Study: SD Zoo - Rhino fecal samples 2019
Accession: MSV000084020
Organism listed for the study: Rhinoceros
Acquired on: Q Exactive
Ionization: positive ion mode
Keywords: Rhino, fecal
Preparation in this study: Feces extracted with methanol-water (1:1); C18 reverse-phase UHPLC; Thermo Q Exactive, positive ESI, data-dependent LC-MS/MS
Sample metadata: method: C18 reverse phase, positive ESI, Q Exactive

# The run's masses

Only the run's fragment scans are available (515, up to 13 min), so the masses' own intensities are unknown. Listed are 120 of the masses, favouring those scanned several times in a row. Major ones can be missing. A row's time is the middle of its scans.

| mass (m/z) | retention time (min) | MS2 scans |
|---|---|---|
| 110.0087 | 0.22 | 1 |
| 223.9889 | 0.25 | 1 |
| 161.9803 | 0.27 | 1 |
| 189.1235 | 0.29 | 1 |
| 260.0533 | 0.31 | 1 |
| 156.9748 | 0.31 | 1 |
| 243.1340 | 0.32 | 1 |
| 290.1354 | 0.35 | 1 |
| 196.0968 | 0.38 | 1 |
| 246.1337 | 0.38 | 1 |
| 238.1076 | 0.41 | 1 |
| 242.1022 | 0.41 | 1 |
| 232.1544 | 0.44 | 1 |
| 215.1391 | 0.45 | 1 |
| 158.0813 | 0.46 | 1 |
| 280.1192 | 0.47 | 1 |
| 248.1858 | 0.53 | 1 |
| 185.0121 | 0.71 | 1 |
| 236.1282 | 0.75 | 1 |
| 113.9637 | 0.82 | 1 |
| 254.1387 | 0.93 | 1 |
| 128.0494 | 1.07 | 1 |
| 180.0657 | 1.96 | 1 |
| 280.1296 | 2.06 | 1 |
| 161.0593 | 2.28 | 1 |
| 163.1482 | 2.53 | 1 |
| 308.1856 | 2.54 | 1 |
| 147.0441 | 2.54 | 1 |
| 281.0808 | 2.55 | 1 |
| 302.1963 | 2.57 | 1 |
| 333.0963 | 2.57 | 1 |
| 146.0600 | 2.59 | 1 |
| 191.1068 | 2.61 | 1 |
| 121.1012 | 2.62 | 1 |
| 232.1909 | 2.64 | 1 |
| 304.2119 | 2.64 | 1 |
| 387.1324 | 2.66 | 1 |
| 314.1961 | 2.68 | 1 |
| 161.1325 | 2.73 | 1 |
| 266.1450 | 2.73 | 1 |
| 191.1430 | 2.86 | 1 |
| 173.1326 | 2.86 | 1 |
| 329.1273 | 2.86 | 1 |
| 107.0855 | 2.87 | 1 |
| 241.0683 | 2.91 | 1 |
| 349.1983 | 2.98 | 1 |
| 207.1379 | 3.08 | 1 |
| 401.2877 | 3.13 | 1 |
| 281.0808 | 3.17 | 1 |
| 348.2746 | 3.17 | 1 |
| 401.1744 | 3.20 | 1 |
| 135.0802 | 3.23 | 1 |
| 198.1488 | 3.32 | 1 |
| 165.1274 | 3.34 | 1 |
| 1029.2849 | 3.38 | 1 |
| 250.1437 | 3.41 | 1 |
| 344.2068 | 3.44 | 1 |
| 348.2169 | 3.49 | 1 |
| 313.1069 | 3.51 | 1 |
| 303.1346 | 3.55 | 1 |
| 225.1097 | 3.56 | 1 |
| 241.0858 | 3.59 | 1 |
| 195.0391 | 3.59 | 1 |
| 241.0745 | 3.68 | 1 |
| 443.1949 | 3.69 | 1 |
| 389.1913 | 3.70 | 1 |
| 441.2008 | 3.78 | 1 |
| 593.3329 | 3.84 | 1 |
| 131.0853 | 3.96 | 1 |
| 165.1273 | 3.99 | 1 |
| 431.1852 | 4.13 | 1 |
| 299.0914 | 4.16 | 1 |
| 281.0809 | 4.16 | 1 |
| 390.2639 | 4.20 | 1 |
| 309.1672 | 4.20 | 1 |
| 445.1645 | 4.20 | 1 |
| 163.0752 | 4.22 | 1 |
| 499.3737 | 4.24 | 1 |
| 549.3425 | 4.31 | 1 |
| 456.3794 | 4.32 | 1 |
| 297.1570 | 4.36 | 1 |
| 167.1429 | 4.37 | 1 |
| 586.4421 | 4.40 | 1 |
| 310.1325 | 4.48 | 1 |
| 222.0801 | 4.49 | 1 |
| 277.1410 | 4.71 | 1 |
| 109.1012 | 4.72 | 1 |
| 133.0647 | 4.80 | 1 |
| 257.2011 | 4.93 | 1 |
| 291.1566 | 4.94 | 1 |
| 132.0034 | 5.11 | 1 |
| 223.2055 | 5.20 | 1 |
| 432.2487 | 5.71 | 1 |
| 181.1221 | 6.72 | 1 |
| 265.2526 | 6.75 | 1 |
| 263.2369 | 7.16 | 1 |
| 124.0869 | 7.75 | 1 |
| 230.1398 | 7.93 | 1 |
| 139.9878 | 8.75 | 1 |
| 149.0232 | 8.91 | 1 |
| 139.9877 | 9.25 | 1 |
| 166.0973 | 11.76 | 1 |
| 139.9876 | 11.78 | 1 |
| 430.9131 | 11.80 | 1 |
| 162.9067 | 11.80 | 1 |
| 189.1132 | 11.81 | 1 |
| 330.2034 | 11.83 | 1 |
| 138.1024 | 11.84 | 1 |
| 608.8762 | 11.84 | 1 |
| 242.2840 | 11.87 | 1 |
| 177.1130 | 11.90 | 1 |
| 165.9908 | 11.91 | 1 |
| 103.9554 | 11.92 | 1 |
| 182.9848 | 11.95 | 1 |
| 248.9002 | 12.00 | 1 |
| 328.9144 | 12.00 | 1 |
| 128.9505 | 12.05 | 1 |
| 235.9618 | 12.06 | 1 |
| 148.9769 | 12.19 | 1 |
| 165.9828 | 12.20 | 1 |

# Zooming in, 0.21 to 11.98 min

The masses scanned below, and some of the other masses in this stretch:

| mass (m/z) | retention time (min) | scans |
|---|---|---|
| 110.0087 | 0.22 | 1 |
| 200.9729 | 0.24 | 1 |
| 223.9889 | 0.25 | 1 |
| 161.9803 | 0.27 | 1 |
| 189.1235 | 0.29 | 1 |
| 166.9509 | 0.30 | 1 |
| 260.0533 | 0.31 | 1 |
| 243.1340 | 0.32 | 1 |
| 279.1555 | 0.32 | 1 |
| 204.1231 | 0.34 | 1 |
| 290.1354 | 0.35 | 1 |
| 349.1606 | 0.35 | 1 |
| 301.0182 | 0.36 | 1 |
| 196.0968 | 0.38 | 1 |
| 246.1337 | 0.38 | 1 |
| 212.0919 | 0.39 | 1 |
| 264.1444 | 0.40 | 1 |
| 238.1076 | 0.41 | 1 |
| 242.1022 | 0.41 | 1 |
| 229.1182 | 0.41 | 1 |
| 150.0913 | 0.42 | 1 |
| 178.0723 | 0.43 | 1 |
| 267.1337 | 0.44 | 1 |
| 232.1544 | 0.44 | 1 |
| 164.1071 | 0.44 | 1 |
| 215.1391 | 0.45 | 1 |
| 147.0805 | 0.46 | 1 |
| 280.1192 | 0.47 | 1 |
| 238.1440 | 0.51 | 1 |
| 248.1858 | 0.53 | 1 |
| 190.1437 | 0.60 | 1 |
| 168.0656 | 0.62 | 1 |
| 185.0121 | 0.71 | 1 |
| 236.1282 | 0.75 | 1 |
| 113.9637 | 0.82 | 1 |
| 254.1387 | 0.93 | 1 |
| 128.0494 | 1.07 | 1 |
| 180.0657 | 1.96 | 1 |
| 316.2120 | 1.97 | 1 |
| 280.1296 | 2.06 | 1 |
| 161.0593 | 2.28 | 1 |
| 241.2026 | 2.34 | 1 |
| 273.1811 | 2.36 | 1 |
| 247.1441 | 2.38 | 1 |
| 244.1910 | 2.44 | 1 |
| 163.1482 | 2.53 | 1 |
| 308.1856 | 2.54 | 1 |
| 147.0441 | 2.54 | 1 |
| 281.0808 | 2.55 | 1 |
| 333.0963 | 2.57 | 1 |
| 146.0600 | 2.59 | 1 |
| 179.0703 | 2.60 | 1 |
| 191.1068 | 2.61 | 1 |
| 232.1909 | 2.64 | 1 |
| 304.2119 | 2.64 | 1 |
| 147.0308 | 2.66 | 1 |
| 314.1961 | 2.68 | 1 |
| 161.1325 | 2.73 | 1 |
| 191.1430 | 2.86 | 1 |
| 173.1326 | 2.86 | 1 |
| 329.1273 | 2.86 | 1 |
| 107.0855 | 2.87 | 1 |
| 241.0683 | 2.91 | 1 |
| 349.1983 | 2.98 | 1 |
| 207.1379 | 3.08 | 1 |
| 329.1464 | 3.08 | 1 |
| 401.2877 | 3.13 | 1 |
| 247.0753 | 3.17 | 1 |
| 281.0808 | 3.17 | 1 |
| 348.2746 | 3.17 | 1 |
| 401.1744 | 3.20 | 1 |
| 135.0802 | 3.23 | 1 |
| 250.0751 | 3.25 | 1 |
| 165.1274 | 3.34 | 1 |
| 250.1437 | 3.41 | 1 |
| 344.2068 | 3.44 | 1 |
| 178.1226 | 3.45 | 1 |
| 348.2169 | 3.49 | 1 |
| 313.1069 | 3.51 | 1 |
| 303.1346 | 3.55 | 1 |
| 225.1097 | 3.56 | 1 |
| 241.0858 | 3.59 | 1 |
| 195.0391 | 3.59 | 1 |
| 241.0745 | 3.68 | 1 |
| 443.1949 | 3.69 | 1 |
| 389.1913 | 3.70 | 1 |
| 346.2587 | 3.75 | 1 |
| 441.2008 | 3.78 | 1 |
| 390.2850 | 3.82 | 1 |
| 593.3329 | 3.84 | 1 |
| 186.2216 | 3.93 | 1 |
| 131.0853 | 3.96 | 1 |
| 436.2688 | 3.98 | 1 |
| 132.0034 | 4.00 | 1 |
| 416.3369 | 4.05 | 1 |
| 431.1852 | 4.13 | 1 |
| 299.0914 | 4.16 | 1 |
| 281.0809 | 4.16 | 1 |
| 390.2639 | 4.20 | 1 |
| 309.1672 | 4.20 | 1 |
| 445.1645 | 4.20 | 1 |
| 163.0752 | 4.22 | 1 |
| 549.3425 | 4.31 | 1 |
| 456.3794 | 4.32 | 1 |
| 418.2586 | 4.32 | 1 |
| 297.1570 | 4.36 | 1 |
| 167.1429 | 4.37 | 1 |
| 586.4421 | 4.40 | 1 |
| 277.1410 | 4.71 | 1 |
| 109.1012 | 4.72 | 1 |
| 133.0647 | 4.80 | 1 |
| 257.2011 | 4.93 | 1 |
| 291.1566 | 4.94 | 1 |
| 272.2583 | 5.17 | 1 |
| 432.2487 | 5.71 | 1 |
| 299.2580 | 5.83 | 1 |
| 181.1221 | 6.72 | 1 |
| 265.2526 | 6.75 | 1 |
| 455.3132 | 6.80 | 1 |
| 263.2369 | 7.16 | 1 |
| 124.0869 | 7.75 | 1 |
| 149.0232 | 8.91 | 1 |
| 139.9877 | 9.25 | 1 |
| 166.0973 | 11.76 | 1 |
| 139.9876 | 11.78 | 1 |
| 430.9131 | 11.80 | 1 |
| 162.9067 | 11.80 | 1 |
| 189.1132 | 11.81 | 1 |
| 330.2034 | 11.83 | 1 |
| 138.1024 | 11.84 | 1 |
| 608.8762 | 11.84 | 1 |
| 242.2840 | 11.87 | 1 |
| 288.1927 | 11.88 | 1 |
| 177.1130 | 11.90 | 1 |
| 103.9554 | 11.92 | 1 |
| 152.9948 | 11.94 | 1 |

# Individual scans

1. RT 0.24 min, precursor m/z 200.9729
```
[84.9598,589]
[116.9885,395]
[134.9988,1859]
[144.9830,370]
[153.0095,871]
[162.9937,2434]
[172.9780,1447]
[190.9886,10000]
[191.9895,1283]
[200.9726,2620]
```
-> Likely calcium adduct ion: CaC8H3NO3+. Confidence 0.93.

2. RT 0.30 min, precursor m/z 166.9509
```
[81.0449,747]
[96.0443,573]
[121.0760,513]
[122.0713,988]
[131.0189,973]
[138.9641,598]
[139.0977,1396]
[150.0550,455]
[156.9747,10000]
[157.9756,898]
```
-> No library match. No confident formula.

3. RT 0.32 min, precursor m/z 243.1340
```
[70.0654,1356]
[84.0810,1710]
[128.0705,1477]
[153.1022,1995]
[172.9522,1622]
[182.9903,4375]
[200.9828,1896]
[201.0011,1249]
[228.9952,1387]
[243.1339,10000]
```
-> Best ion formula, uncertain: C11H19N2O4+.

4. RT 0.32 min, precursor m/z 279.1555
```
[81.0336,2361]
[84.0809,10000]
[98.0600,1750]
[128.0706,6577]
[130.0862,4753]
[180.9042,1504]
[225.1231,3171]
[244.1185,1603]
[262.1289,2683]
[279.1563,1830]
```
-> C11H23N2O6+; most likely C11H22N2O6 as [M+H]+. No structure assigned. Confidence 0.95.
Structure candidates for C11H22N2O6 [M+H]+, most likely first:
NC(CCCCNCC(=O)C(O)C(O)CO)C(=O)O: 0.39
NC(CCCCNCC1(O)OCC(O)C1O)C(=O)O: 0.17
something else: 0.44
Peaks:
279.1563 C11H23N2O6+ (precursor)
262.1289 C11H20NO6+ (NH3 lost)
244.1185 C11H18NO5+ (H2O + NH3 lost)
225.1231 C11H17N2O3+ (3 H2O lost)
130.0862 C6H12NO2+
128.0706 C6H10NO2+
98.0600 C5H8NO+
84.0809 C5H10N+
81.0336 C5H5O+

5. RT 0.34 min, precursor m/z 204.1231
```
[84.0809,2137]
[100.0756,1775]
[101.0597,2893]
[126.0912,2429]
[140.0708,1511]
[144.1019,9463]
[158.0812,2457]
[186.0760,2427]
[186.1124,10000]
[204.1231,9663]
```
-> Ion formula C9H18NO4+; adduct and structure open. Confidence 1.00.
Peaks:
204.1231 C9H18NO4+ (precursor)
186.1124 C9H16NO3+ (H2O lost)
158.0812 C7H12NO3+ (C2H6O lost)
144.1019 C7H14NO2+ (C2H4O2 lost)
140.0708 C7H10NO2+
126.0912 C7H12NO+ (C2H6O3 lost)
101.0597 C5H9O2+
100.0756 C5H10NO+
84.0809 C5H10N+

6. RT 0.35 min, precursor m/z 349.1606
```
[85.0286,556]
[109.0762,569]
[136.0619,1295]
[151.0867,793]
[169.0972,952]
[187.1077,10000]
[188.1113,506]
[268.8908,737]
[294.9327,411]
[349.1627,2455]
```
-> Best ion formula, uncertain: C14H25N2O8+. This ion alone may not settle the call. Confidence 0.66.
Peaks:
349.1627 C14H25N2O8+ (precursor)
187.1077 C8H15N2O3+
169.0972 C8H13N2O2+
151.0867 C8H11N2O+
109.0762 C6H9N2+
85.0286 C4H5O2+

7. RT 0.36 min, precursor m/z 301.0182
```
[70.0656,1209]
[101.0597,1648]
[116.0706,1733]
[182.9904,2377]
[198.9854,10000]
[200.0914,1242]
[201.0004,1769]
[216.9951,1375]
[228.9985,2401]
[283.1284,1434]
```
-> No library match. No confident formula. Small ions: 70.0656 C4H8N+.

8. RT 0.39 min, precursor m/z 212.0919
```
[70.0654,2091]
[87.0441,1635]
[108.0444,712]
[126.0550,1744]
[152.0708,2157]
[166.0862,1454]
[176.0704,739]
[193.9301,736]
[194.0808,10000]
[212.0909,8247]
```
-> Ion formula C10H14NO4+; adduct and structure open. Confidence 1.00.
Peaks:
212.0909 C10H14NO4+ (precursor)
194.0808 C10H12NO3+ (H2O lost)
176.0704 C10H10NO2+ (2 H2O lost)
166.0862 C9H12NO2+ (CH2O2 lost)
152.0708 C8H10NO2+ (C2H4O2 lost)
126.0550 C6H8NO2+ (C4H6O2 lost)
108.0444 C6H6NO+
87.0441 C4H7O2+
70.0654 C4H8N+

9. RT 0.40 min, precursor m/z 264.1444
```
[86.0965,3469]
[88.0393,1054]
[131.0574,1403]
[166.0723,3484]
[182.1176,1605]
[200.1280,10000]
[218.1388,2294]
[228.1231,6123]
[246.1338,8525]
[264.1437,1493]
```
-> C11H22NO6+; most likely C11H21NO6 as [M+H]+. No structure assigned. Confidence 0.96.
Structure candidates for C11H21NO6 [M+H]+, most likely first:
CC(C)CC(NCC(=O)C(O)C(O)CO)C(=O)O: 0.19
CC(C)CC(NCC1(O)OCC(O)C1O)C(=O)O (in silico): 0.06
something else: 0.75
Peaks:
264.1437 C11H22NO6+ (precursor)
246.1338 C11H20NO5+ (H2O lost)
228.1231 C11H18NO4+ (2 H2O lost)
218.1388 C10H20NO4+ (CH2O2 lost)
200.1280 C10H18NO3+ (CH2O2 + H2O lost)
182.1176 C10H16NO2+
88.0393 C3H6NO2+
86.0965 C5H12N+

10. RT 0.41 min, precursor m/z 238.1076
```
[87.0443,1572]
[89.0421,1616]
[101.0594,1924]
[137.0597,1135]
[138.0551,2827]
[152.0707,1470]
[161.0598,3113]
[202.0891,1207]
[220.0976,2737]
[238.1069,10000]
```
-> C12H16NO4+; most likely C12H15NO4 as [M+H]+. No structure assigned. Confidence 0.77.
Peaks:
238.1069 C12H16NO4+ (precursor)
220.0976 C12H14NO3+ (H2O lost)
161.0598 C10H9O2+ (C2H7NO2 lost)
152.0707 C8H10NO2+ (C4H6O2 lost)
138.0551 C7H8NO2+
137.0597 C8H9O2+
101.0594 C5H9O2+
87.0443 C4H7O2+

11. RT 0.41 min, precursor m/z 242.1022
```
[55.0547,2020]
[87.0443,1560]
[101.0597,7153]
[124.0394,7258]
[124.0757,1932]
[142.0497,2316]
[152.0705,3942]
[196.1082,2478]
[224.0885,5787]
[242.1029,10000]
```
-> Ion formula C11H16NO5+; adduct and structure open. Confidence 0.99.
Peaks:
242.1029 C11H16NO5+ (precursor)
152.0705 C8H10NO2+ (C3H6O3 lost)
142.0497 C6H8NO3+
124.0757 C7H10NO+
124.0394 C6H6NO2+
101.0597 C5H9O2+
87.0443 C4H7O2+
55.0547 C4H7+

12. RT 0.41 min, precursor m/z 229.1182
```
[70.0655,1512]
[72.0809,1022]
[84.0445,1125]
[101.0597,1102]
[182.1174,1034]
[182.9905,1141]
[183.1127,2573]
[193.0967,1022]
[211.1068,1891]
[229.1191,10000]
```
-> Ion formula C10H17N2O4+; adduct and structure open. Confidence 1.00.
Peaks:
229.1191 C10H17N2O4+ (precursor)
193.0967 C10H13N2O2+ (2 H2O lost)
183.1127 C9H15N2O2+ (CH2O2 lost)
101.0597 C5H9O2+
84.0445 C4H6NO+
72.0809 C4H10N+
70.0655 C4H8N+

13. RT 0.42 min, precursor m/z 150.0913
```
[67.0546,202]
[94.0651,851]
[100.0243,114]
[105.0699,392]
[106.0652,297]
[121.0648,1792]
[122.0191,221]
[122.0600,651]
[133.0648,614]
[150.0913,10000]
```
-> Ion formula C9H12NO+; adduct and structure open. Confidence 1.00.
Peaks:
150.0913 C9H12NO+ (precursor)
133.0648 C9H9O+ (NH3 lost)
122.0600 C7H8NO+ (C2H4 lost)
121.0648 C8H9O+ (CH3N lost)
106.0652 C7H8N+ (C2H4O lost)
105.0699 C8H9+ (CH3NO lost)
94.0651 C6H8N+ (C3H4O lost)
67.0546 C5H7+ (C4H5NO lost)

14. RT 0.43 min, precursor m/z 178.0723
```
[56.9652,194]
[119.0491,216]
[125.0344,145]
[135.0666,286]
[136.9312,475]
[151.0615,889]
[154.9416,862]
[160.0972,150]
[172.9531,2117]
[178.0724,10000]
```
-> Best ion formula, uncertain: C7H8N5O+. This ion alone may not settle the call.

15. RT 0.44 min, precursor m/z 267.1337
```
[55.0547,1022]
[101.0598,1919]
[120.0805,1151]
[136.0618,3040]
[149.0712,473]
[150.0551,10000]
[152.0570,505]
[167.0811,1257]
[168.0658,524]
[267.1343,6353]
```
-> Ion formula C13H19N2O4+; adduct and structure open. This ion alone may not settle the call. Confidence 0.94.
Peaks:
267.1343 C13H19N2O4+ (precursor)
168.0658 C8H10NO3+ (C5H9NO lost)
167.0811 C8H11N2O2+
150.0551 C8H8NO2+
149.0712 C8H9N2O+
120.0805 C8H10N+
101.0598 C5H9O2+
55.0547 C4H7+

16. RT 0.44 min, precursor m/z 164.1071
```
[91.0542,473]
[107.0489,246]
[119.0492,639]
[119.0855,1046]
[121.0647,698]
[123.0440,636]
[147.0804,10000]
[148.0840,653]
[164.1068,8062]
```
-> Ion formula C10H14NO+; adduct and structure open. Confidence 0.99.
Peaks:
164.1068 C10H14NO+ (precursor)
147.0804 C10H11O+ (NH3 lost)
121.0647 C8H9O+ (C2H5N lost)
119.0855 C9H11+ (CH3NO lost)
119.0492 C8H7O+ (C2H7N lost)
91.0542 C7H7+ (C3H7NO lost)

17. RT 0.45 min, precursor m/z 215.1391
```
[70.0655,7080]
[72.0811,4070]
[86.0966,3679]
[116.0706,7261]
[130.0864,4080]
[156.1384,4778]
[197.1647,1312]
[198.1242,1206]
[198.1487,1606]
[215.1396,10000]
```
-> C10H19N2O3+; most likely C10H18N2O3 as [M+H]+. No structure assigned. Confidence 0.97. Class: Carboxylic acids and derivatives.
Peaks:
215.1396 C10H19N2O3+ (precursor)
156.1384 C9H18NO+ (CHNO2 lost)
130.0864 C6H12NO2+ (C4H7NO lost)
116.0706 C5H10NO2+ (C5H9NO lost)
86.0966 C5H12N+
72.0811 C4H10N+
70.0655 C4H8N+

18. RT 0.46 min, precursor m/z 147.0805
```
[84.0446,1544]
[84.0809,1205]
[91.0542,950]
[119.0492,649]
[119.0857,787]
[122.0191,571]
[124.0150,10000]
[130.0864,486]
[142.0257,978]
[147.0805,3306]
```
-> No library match. No confident formula. Small ions: 119.0857 C9H11+, 91.0542 C7H7+, 84.0809 C5H10N+.

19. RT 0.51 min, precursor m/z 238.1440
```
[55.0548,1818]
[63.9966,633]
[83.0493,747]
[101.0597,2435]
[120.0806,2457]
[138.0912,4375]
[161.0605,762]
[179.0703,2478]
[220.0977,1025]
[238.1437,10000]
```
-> Ion formula C13H20NO3+; adduct and structure open. Confidence 0.99.
Structure candidates for C13H19NO3 [M+H]+, most likely first:
7-Angelylretronecine, CC=C(C)C(=O)OC1CCN2CC=C(CO)C12: 0.38
CC=C(C)C(=O)OCC1=CCN2CCC(O)C12: 0.07
CC=C(C)C(=O)OCC1=CCN2CC(O)CC12: 0.06
CC=C(C)C(=O)OC1CC2C(CO)=CCN2C1: 0.05
something else: 0.44
Peaks:
238.1437 C13H20NO3+ (precursor)
179.0703 C10H11O3+ (C3H9N lost)
161.0605 C10H9O2+
138.0912 C8H12NO+
120.0806 C8H10N+
101.0597 C5H9O2+
83.0493 C5H7O+
55.0548 C4H7+

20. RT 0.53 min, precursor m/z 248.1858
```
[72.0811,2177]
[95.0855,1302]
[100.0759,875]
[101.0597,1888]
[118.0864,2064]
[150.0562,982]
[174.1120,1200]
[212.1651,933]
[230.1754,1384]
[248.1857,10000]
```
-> Ion formula C12H26NO4+; adduct and structure open. Confidence 0.95.
Peaks:
248.1857 C12H26NO4+ (precursor)
230.1754 C12H24NO3+ (H2O lost)
212.1651 C12H22NO2+ (2 H2O lost)
174.1120 C8H16NO3+ (C4H10O lost)
118.0864 C5H12NO2+
101.0597 C5H9O2+
100.0759 C5H10NO+
95.0855 C7H11+
72.0811 C4H10N+

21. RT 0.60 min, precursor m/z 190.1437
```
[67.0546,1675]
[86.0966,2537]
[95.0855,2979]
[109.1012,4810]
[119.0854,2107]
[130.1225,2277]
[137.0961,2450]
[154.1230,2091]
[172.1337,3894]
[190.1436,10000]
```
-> Ion formula C9H20NO3+; adduct and structure open. Confidence 1.00.
Peaks:
190.1436 C9H20NO3+ (precursor)
172.1337 C9H18NO2+ (H2O lost)
154.1230 C9H16NO+ (2 H2O lost)
137.0961 C9H13O+ (2 H2O + NH3 lost)
130.1225 C7H16NO+ (C2H4O2 lost)
119.0854 C9H11+
109.1012 C8H13+
95.0855 C7H11+
86.0966 C5H12N+
67.0546 C5H7+

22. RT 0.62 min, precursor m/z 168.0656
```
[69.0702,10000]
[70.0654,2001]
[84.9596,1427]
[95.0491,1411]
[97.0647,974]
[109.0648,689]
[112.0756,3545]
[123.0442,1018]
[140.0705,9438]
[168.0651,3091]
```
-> Ion formula C8H10NO3+; adduct and structure open. Confidence 0.99.
Peaks:
168.0651 C8H10NO3+ (precursor)
140.0705 C7H10NO2+ (CO lost)
123.0442 C7H7O2+ (CH3NO lost)
112.0756 C6H10NO+ (C2O2 lost)
109.0648 C7H9O+ (CHNO2 lost)
97.0647 C6H9O+ (C2HNO2 lost)
95.0491 C6H7O+ (C2H3NO2 lost)
70.0654 C4H8N+ (C4H2O3 lost)
69.0702 C5H9+ (C3HNO3 lost)

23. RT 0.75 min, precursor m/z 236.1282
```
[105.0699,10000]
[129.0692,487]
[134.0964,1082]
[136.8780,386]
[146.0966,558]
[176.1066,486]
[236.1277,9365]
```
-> Ion formula C13H18NO3+; adduct and structure open. Confidence 0.99.
Peaks:
236.1277 C13H18NO3+ (precursor)
176.1066 C11H14NO+ (C2H4O2 lost)
146.0966 C10H12N+ (C3H6O3 lost)
134.0964 C9H12N+
129.0692 C10H9+
105.0699 C8H9+

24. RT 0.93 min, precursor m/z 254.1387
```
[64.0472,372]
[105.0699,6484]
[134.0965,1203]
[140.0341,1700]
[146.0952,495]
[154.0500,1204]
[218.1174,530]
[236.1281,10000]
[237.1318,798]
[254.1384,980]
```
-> C13H20NO4+; most likely C13H19NO4 as [M+H]+. No structure assigned. Confidence 0.96. Class: Benzene and substituted derivatives.
Peaks:
254.1384 C13H20NO4+ (precursor)
236.1281 C13H18NO3+ (H2O lost)
218.1174 C13H16NO2+ (2 H2O lost)
154.0500 C7H8NO3+
140.0341 C6H6NO3+
134.0965 C9H12N+
105.0699 C8H9+

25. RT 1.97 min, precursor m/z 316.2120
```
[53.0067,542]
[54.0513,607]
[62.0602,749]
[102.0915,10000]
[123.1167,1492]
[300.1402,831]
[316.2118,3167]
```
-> C16H30NO5+; most likely C16H29NO5 as [M+H]+. No structure assigned. Confidence 0.93.
Structure candidates for C16H29NO5 [M+H]+, most likely first:
COC(=O)CCC(=O)OCCN1C(C)(C)CC(O)CC1(C)C: 0.10
CC1(C)CC(OC(=O)CCCC(=O)O)CC(C)(C)N1CCO (in silico): 0.04
COC(=O)CCC(=O)OC1CC(C)(C)N(CCO)C(C)(C)C1 (in silico): 0.04
something else: 0.82
Peaks:
316.2118 C16H30NO5+ (precursor)
123.1167 C9H15+
102.0915 C5H12NO+
62.0602 C2H8NO+

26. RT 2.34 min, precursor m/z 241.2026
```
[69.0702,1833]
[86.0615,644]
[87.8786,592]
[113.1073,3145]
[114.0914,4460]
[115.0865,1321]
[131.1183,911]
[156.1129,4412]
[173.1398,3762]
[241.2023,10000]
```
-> C12H25N4O+; most likely C12H24N4O as [M+H]+. No structure assigned. Confidence 0.98.
Structure candidates for C12H24N4O [M+H]+, most likely first:
CC(=O)NCCCCNC(N)=NCC=C(C)C: 0.29
CC(=O)NCCCCN(CC=C(C)C)C(=N)N: 0.24
something else: 0.47
Peaks:
241.2023 C12H25N4O+ (precursor)
173.1398 C7H17N4O+ (C5H8 lost)
156.1129 C7H14N3O+ (C5H11N lost)
131.1183 C6H15N2O+
115.0865 C5H11N2O+
114.0914 C6H12NO+
113.1073 C6H13N2+
69.0702 C5H9+

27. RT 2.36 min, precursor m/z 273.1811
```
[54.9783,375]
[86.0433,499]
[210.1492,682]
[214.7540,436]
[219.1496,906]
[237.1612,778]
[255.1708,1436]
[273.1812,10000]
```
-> Ion formula C13H25N2O4+; adduct and structure open. Confidence 0.99.
Peaks:
273.1812 C13H25N2O4+ (precursor)
255.1708 C13H23N2O3+ (H2O lost)
219.1496 C13H19N2O+ (3 H2O lost)
210.1492 C12H20NO2+ (CH5NO2 lost)

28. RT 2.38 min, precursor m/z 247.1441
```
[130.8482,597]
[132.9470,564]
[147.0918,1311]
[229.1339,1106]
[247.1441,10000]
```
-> Ion formula C14H19N2O2+; adduct and structure open. Confidence 0.94.
Peaks:
247.1441 C14H19N2O2+ (precursor)
229.1339 C14H17N2O+ (H2O lost)
147.0918 C9H11N2+

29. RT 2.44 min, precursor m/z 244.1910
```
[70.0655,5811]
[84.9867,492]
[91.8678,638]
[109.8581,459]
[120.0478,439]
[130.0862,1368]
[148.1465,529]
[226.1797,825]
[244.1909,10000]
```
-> Ion formula C13H26NO3+; adduct and structure open. Confidence 0.99.
Peaks:
244.1909 C13H26NO3+ (precursor)
226.1797 C13H24NO2+ (H2O lost)
130.0862 C6H12NO2+
70.0655 C4H8N+

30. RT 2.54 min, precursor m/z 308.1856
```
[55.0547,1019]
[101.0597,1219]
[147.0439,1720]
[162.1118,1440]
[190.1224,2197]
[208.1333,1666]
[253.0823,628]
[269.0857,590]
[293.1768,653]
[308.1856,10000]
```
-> Ion formula C17H26NO4+; adduct and structure open. Confidence 0.98.
Peaks:
308.1856 C17H26NO4+ (precursor)
208.1333 C12H18NO2+
190.1224 C12H16NO+
162.1118 C7H16NO3+
147.0439 C9H7O2+
101.0597 C5H9O2+
55.0547 C4H7+

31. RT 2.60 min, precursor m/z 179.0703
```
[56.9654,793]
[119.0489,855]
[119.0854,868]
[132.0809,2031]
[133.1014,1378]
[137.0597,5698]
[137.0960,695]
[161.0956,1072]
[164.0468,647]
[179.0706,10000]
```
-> C10H11O3+; most likely C10H10O3 as [M+H]+. No structure assigned. Confidence 0.72.
Peaks:
179.0706 C10H11O3+ (precursor)
164.0468 C9H8O3+•
137.0597 C8H9O2+ (C2H2O lost)
119.0489 C8H7O+ (C2H4O2 lost)

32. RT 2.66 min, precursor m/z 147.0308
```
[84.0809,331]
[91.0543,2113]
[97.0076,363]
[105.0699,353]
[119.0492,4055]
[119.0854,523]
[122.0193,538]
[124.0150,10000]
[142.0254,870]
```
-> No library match. No confident formula.

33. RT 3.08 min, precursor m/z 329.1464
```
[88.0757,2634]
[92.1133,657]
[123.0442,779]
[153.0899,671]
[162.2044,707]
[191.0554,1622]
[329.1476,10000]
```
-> C16H22N2NaO4+; most likely C16H22N2O4 as [M+Na]+. No structure assigned. This scan alone may not settle the call. Confidence 0.78.
Structure candidates for C16H22N2O4 [M+Na]+, most likely first:
inproquone, CCCOC1=C(N2CC2)C(=O)C(OCCC)=C(N2CC2)C1=O: 0.17
something else: 0.83
Peaks:
329.1476 C16H22N2NaO4+ (precursor)
191.0554 C8H10NNaO3+•
123.0442 C7H7O2+
88.0757 C4H10NO+

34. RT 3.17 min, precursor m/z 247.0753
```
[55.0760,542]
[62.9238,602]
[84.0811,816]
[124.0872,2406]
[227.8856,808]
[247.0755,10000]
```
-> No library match. No confident formula. Small ions: 84.0811 C5H10N+. Possible markers: 84.0811 (lysine or pipecolate immonium).

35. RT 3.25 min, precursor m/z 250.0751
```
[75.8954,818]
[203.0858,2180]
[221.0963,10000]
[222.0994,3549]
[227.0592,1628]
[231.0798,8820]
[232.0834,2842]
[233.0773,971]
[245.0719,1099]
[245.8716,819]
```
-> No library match. No confident formula.

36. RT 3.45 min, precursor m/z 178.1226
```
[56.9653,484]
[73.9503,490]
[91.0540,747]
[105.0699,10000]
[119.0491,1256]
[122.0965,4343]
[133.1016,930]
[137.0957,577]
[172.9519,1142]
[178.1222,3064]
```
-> [M+H]+ of C11H15NO, probably N-Phenethylpropionamide, CCC(=O)NCCc1ccccc1. Confidence 0.75.
Structure candidates for C11H15NO [M+H]+, most likely first:
N-Phenethylpropionamide, CCC(=O)NCCc1ccccc1: 0.75
something else: 0.25
Peaks:
178.1222 C11H16NO+ (precursor)
137.0957 C9H13O+ (C2H3N lost)
133.1016 C10H13+ (CH3NO lost)
122.0965 C8H12N+ (C3H4O lost)
119.0491 C8H7O+ (C3H9N lost)
105.0699 C8H9+ (C3H7NO lost)
91.0540 C7H7+ benzyl/tropylium

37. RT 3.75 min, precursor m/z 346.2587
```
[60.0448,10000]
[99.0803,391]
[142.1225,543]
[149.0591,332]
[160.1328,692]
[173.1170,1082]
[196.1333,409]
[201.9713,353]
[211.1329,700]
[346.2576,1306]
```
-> Best ion formula, uncertain: C18H36NO5+. This scan alone may not settle the call. Confidence 0.75.
Peaks:
346.2576 C18H36NO5+ (precursor)
173.1170 C9H17O3+
160.1328 C8H18NO2+
142.1225 C8H16NO+
60.0448 C2H6NO+

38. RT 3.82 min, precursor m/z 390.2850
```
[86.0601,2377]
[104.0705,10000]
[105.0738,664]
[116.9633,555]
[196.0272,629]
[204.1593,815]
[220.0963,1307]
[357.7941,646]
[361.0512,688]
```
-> Best ion formula, uncertain: C20H40NO6+. This scan alone may not settle the call. Confidence 0.71.
Structure candidates for C20H39NO6 [M+H]+, most likely first:
sphingofungin B, CCCCCCC(O)CCCCCCC=CC(O)C(O)C(O)C(N)C(=O)O: 0.11
something else: 0.89
Peaks:
204.1593 C10H22NO3+
104.0705 C4H10NO2+
86.0601 C4H8NO+

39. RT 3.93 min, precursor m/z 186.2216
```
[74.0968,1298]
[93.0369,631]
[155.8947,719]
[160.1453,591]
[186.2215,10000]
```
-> Ion formula C12H28N+; adduct and structure open.

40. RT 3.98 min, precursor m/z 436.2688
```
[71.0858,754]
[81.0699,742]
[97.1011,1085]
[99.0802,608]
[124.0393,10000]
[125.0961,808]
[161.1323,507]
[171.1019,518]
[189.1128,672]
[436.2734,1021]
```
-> Best ion formula, uncertain: C24H38NO6+. This spectrum alone may not be enough to confirm it. Confidence 0.54.
Peaks:
436.2734 C24H38NO6+ (precursor)
189.1128 C9H17O4+
171.1019 C9H15O3+
161.1323 C12H17+
125.0961 C8H13O+
99.0802 C6H11O+
97.1011 C7H13+
81.0699 C6H9+
71.0858 C5H11+

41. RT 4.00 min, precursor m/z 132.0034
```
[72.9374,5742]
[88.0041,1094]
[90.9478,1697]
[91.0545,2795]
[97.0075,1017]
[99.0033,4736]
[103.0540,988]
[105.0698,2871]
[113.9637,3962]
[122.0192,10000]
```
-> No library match. No confident formula.

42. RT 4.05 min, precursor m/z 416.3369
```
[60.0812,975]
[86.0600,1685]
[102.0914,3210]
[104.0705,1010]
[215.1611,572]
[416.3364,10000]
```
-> Best ion formula, uncertain: C23H46NO5+. This scan alone may not settle the call. Confidence 0.87.
Peaks:
416.3364 C23H46NO5+ (precursor)
104.0705 C4H10NO2+
102.0914 C5H12NO+
86.0600 C4H8NO+
60.0812 C3H10N+

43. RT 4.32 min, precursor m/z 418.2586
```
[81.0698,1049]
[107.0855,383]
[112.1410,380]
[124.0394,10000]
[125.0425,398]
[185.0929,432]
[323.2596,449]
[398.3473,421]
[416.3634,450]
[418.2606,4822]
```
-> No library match. Tentative formulas, best first: C24H36NO5+, score 0.56. Small ions: 124.0394 C6H6NO2+, 81.0698 C6H9+.

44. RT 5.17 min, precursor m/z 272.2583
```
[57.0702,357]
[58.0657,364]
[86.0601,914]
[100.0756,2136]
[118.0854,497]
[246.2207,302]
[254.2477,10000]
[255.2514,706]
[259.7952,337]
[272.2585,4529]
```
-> C16H34NO2+; most likely C16H33NO2 as [M+H]+. No structure assigned. Confidence 0.81.
Structure candidates for C16H33NO2 [M+H]+, most likely first:
CCCCCCCCCCCCN1CCOC(O)C1 (in silico): 0.11
something else: 0.89
Peaks:
272.2585 C16H34NO2+ (precursor)
254.2477 C16H32NO+ (H2O lost)
118.0854 C5H12NO2+
100.0756 C5H10NO+
86.0601 C4H8NO+

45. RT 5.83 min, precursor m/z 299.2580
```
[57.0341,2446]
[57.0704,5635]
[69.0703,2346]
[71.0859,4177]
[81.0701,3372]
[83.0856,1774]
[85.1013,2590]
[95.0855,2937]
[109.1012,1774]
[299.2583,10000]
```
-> A weak lead: MG 15:0, C18H36O4, [M+H-H2O]+. Confidence 0.52.
Peaks:
299.2583 C18H35O3+ (precursor)
109.1012 C8H13+
95.0855 C7H11+
85.1013 C6H13+
83.0856 C6H11+
81.0701 C6H9+
71.0859 C5H11+
69.0703 C5H9+
57.0704 C4H9+
57.0341 C3H5O+

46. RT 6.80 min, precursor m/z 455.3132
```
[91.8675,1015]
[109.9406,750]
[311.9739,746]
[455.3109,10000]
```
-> Ion formula C27H44NaO4+; adduct and structure open. This ion alone may not settle the call.

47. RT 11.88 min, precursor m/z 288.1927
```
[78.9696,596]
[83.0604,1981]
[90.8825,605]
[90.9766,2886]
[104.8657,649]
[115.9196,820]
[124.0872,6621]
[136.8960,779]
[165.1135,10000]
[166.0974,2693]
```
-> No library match. No confident formula. Small ions: 165.1135 C8H13N4+, 124.0872 C6H10N3+, 83.0604 C4H7N2+.

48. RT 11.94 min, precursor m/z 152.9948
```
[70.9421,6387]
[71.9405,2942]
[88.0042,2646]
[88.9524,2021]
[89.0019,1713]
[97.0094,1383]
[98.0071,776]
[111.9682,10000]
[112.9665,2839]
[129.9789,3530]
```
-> Reads as inorganic or metal-containing ion. Confidence 0.80.

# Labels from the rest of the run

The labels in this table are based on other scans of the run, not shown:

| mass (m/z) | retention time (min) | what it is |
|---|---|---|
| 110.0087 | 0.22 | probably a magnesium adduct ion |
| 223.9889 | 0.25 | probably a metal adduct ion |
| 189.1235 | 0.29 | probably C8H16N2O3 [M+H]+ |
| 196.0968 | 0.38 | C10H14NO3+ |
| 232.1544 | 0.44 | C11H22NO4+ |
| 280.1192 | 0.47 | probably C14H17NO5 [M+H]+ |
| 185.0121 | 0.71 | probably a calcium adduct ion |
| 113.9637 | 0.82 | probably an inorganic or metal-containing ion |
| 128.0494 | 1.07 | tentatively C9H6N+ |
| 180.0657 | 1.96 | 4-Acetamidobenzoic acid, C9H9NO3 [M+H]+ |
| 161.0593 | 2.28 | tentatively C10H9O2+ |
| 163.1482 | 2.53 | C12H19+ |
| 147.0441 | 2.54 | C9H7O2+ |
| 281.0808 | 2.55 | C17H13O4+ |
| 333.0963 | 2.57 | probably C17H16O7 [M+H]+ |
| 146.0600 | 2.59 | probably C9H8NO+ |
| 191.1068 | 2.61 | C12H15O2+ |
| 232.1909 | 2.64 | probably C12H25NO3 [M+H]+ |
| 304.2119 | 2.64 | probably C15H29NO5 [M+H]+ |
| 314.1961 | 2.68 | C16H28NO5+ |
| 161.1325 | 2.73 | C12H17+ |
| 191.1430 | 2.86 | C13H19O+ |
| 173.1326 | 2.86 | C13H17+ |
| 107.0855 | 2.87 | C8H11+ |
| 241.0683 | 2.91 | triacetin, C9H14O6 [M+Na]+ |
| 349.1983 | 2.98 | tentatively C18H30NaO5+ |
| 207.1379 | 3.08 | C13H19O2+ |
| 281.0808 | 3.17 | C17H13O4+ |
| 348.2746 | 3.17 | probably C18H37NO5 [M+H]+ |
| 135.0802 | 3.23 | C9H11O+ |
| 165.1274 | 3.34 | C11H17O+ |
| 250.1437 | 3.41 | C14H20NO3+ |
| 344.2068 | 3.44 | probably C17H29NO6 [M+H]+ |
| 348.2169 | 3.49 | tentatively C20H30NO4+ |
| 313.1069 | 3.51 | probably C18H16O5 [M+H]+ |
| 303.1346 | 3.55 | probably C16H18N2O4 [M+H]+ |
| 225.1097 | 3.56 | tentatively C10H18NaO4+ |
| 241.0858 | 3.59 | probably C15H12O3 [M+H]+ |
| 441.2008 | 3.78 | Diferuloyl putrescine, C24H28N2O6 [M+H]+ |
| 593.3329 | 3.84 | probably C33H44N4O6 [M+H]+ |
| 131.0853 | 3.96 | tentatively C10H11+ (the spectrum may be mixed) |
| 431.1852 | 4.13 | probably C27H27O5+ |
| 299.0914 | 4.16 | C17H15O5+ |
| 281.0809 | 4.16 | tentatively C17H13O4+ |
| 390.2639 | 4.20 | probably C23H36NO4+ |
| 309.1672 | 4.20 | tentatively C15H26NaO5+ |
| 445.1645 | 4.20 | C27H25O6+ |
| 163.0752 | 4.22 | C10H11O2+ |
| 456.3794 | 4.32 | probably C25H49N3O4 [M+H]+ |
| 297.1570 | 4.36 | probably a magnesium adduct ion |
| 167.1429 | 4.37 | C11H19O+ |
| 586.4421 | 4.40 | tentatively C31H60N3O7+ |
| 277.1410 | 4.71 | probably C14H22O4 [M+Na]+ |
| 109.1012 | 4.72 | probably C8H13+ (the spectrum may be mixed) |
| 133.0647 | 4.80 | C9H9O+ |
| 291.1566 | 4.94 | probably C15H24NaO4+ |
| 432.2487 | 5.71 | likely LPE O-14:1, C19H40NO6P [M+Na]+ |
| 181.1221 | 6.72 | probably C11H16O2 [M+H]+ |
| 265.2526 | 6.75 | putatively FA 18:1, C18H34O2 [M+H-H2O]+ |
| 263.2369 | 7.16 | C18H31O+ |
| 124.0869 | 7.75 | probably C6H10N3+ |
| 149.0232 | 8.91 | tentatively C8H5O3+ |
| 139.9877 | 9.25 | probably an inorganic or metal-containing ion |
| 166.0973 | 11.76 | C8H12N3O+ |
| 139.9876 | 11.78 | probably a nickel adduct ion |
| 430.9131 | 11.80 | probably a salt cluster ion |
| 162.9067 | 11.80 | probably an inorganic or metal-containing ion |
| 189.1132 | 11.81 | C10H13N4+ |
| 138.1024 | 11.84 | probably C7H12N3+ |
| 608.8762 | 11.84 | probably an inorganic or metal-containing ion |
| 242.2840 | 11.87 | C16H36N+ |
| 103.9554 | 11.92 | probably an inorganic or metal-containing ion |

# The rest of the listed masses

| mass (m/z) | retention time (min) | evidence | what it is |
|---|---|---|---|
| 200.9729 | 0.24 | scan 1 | probably a calcium adduct ion |
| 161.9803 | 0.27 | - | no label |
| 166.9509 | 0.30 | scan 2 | no label |
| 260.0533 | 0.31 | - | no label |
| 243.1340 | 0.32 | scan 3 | tentatively C11H19N2O4+ |
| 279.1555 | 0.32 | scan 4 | probably C11H22N2O6 [M+H]+ |
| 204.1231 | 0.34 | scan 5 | C9H18NO4+ |
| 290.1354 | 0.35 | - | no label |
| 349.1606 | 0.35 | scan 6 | tentatively C14H25N2O8+ |
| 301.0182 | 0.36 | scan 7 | no label |
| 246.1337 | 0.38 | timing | probably [M+H-H2O]+ of the molecule that gives 264.1444 (C11H21NO6) |
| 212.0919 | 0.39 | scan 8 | C10H14NO4+ |
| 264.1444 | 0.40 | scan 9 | probably C11H21NO6 [M+H]+ |
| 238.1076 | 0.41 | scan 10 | probably C12H15NO4 [M+H]+ |
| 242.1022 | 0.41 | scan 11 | C11H16NO5+ |
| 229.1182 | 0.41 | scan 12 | C10H17N2O4+ |
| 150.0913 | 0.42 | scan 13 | C9H12NO+ |
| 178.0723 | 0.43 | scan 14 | tentatively C7H8N5O+ |
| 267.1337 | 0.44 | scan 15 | probably C13H19N2O4+ |
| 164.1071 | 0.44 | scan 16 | C10H14NO+ |
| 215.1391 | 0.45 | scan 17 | probably C10H18N2O3 [M+H]+ |
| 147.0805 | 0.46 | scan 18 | no label |
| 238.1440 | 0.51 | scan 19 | C13H20NO3+ |
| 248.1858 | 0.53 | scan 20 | C12H26NO4+ |
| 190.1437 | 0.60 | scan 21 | C9H20NO3+ |
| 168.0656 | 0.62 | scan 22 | C8H10NO3+ |
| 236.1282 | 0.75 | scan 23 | C13H18NO3+ |
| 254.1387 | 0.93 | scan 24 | probably C13H19NO4 [M+H]+ |
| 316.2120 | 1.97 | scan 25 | probably C16H29NO5 [M+H]+ |
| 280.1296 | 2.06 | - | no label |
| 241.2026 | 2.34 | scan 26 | probably C12H24N4O [M+H]+ |
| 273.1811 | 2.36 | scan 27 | C13H25N2O4+ |
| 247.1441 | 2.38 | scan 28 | C14H19N2O2+ |
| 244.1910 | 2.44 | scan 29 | C13H26NO3+ |
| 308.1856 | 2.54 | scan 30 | C17H26NO4+ |
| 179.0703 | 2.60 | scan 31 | probably C10H10O3 [M+H]+ |
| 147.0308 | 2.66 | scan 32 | no label |
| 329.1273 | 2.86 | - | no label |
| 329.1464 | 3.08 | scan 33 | probably C16H22N2O4 [M+Na]+ |
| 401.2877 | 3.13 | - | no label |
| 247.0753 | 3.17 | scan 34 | no label |
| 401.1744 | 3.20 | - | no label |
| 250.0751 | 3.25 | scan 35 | no label |
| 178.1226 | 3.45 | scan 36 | likely N-Phenethylpropionamide, C11H15NO [M+H]+ |
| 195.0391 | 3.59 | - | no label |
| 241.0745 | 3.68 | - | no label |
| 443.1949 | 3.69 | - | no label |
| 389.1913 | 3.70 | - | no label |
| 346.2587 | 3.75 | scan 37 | tentatively C18H36NO5+ |
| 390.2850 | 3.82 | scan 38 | tentatively C20H40NO6+ |
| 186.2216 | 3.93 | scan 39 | probably C12H28N+ |
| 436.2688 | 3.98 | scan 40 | tentatively C24H38NO6+ |
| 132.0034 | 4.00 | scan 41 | no label |
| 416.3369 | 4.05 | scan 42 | tentatively C23H46NO5+ |
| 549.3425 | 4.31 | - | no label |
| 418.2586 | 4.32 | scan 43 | no label |
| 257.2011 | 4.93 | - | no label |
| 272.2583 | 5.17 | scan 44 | probably C16H33NO2 [M+H]+ |
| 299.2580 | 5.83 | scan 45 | tentatively MG 15:0, C18H36O4 [M+H-H2O]+ |
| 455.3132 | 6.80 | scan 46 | probably C27H44NaO4+ |
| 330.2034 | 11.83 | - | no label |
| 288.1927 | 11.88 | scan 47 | no label |
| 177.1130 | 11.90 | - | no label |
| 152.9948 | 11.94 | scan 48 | probably an inorganic or metal-containing ion |

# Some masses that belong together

- At 0.40 min, 2 masses probably come from one molecule, C11H21NO6: 264.1444 [M+H]+ and 246.1337 [M+H-H2O]+.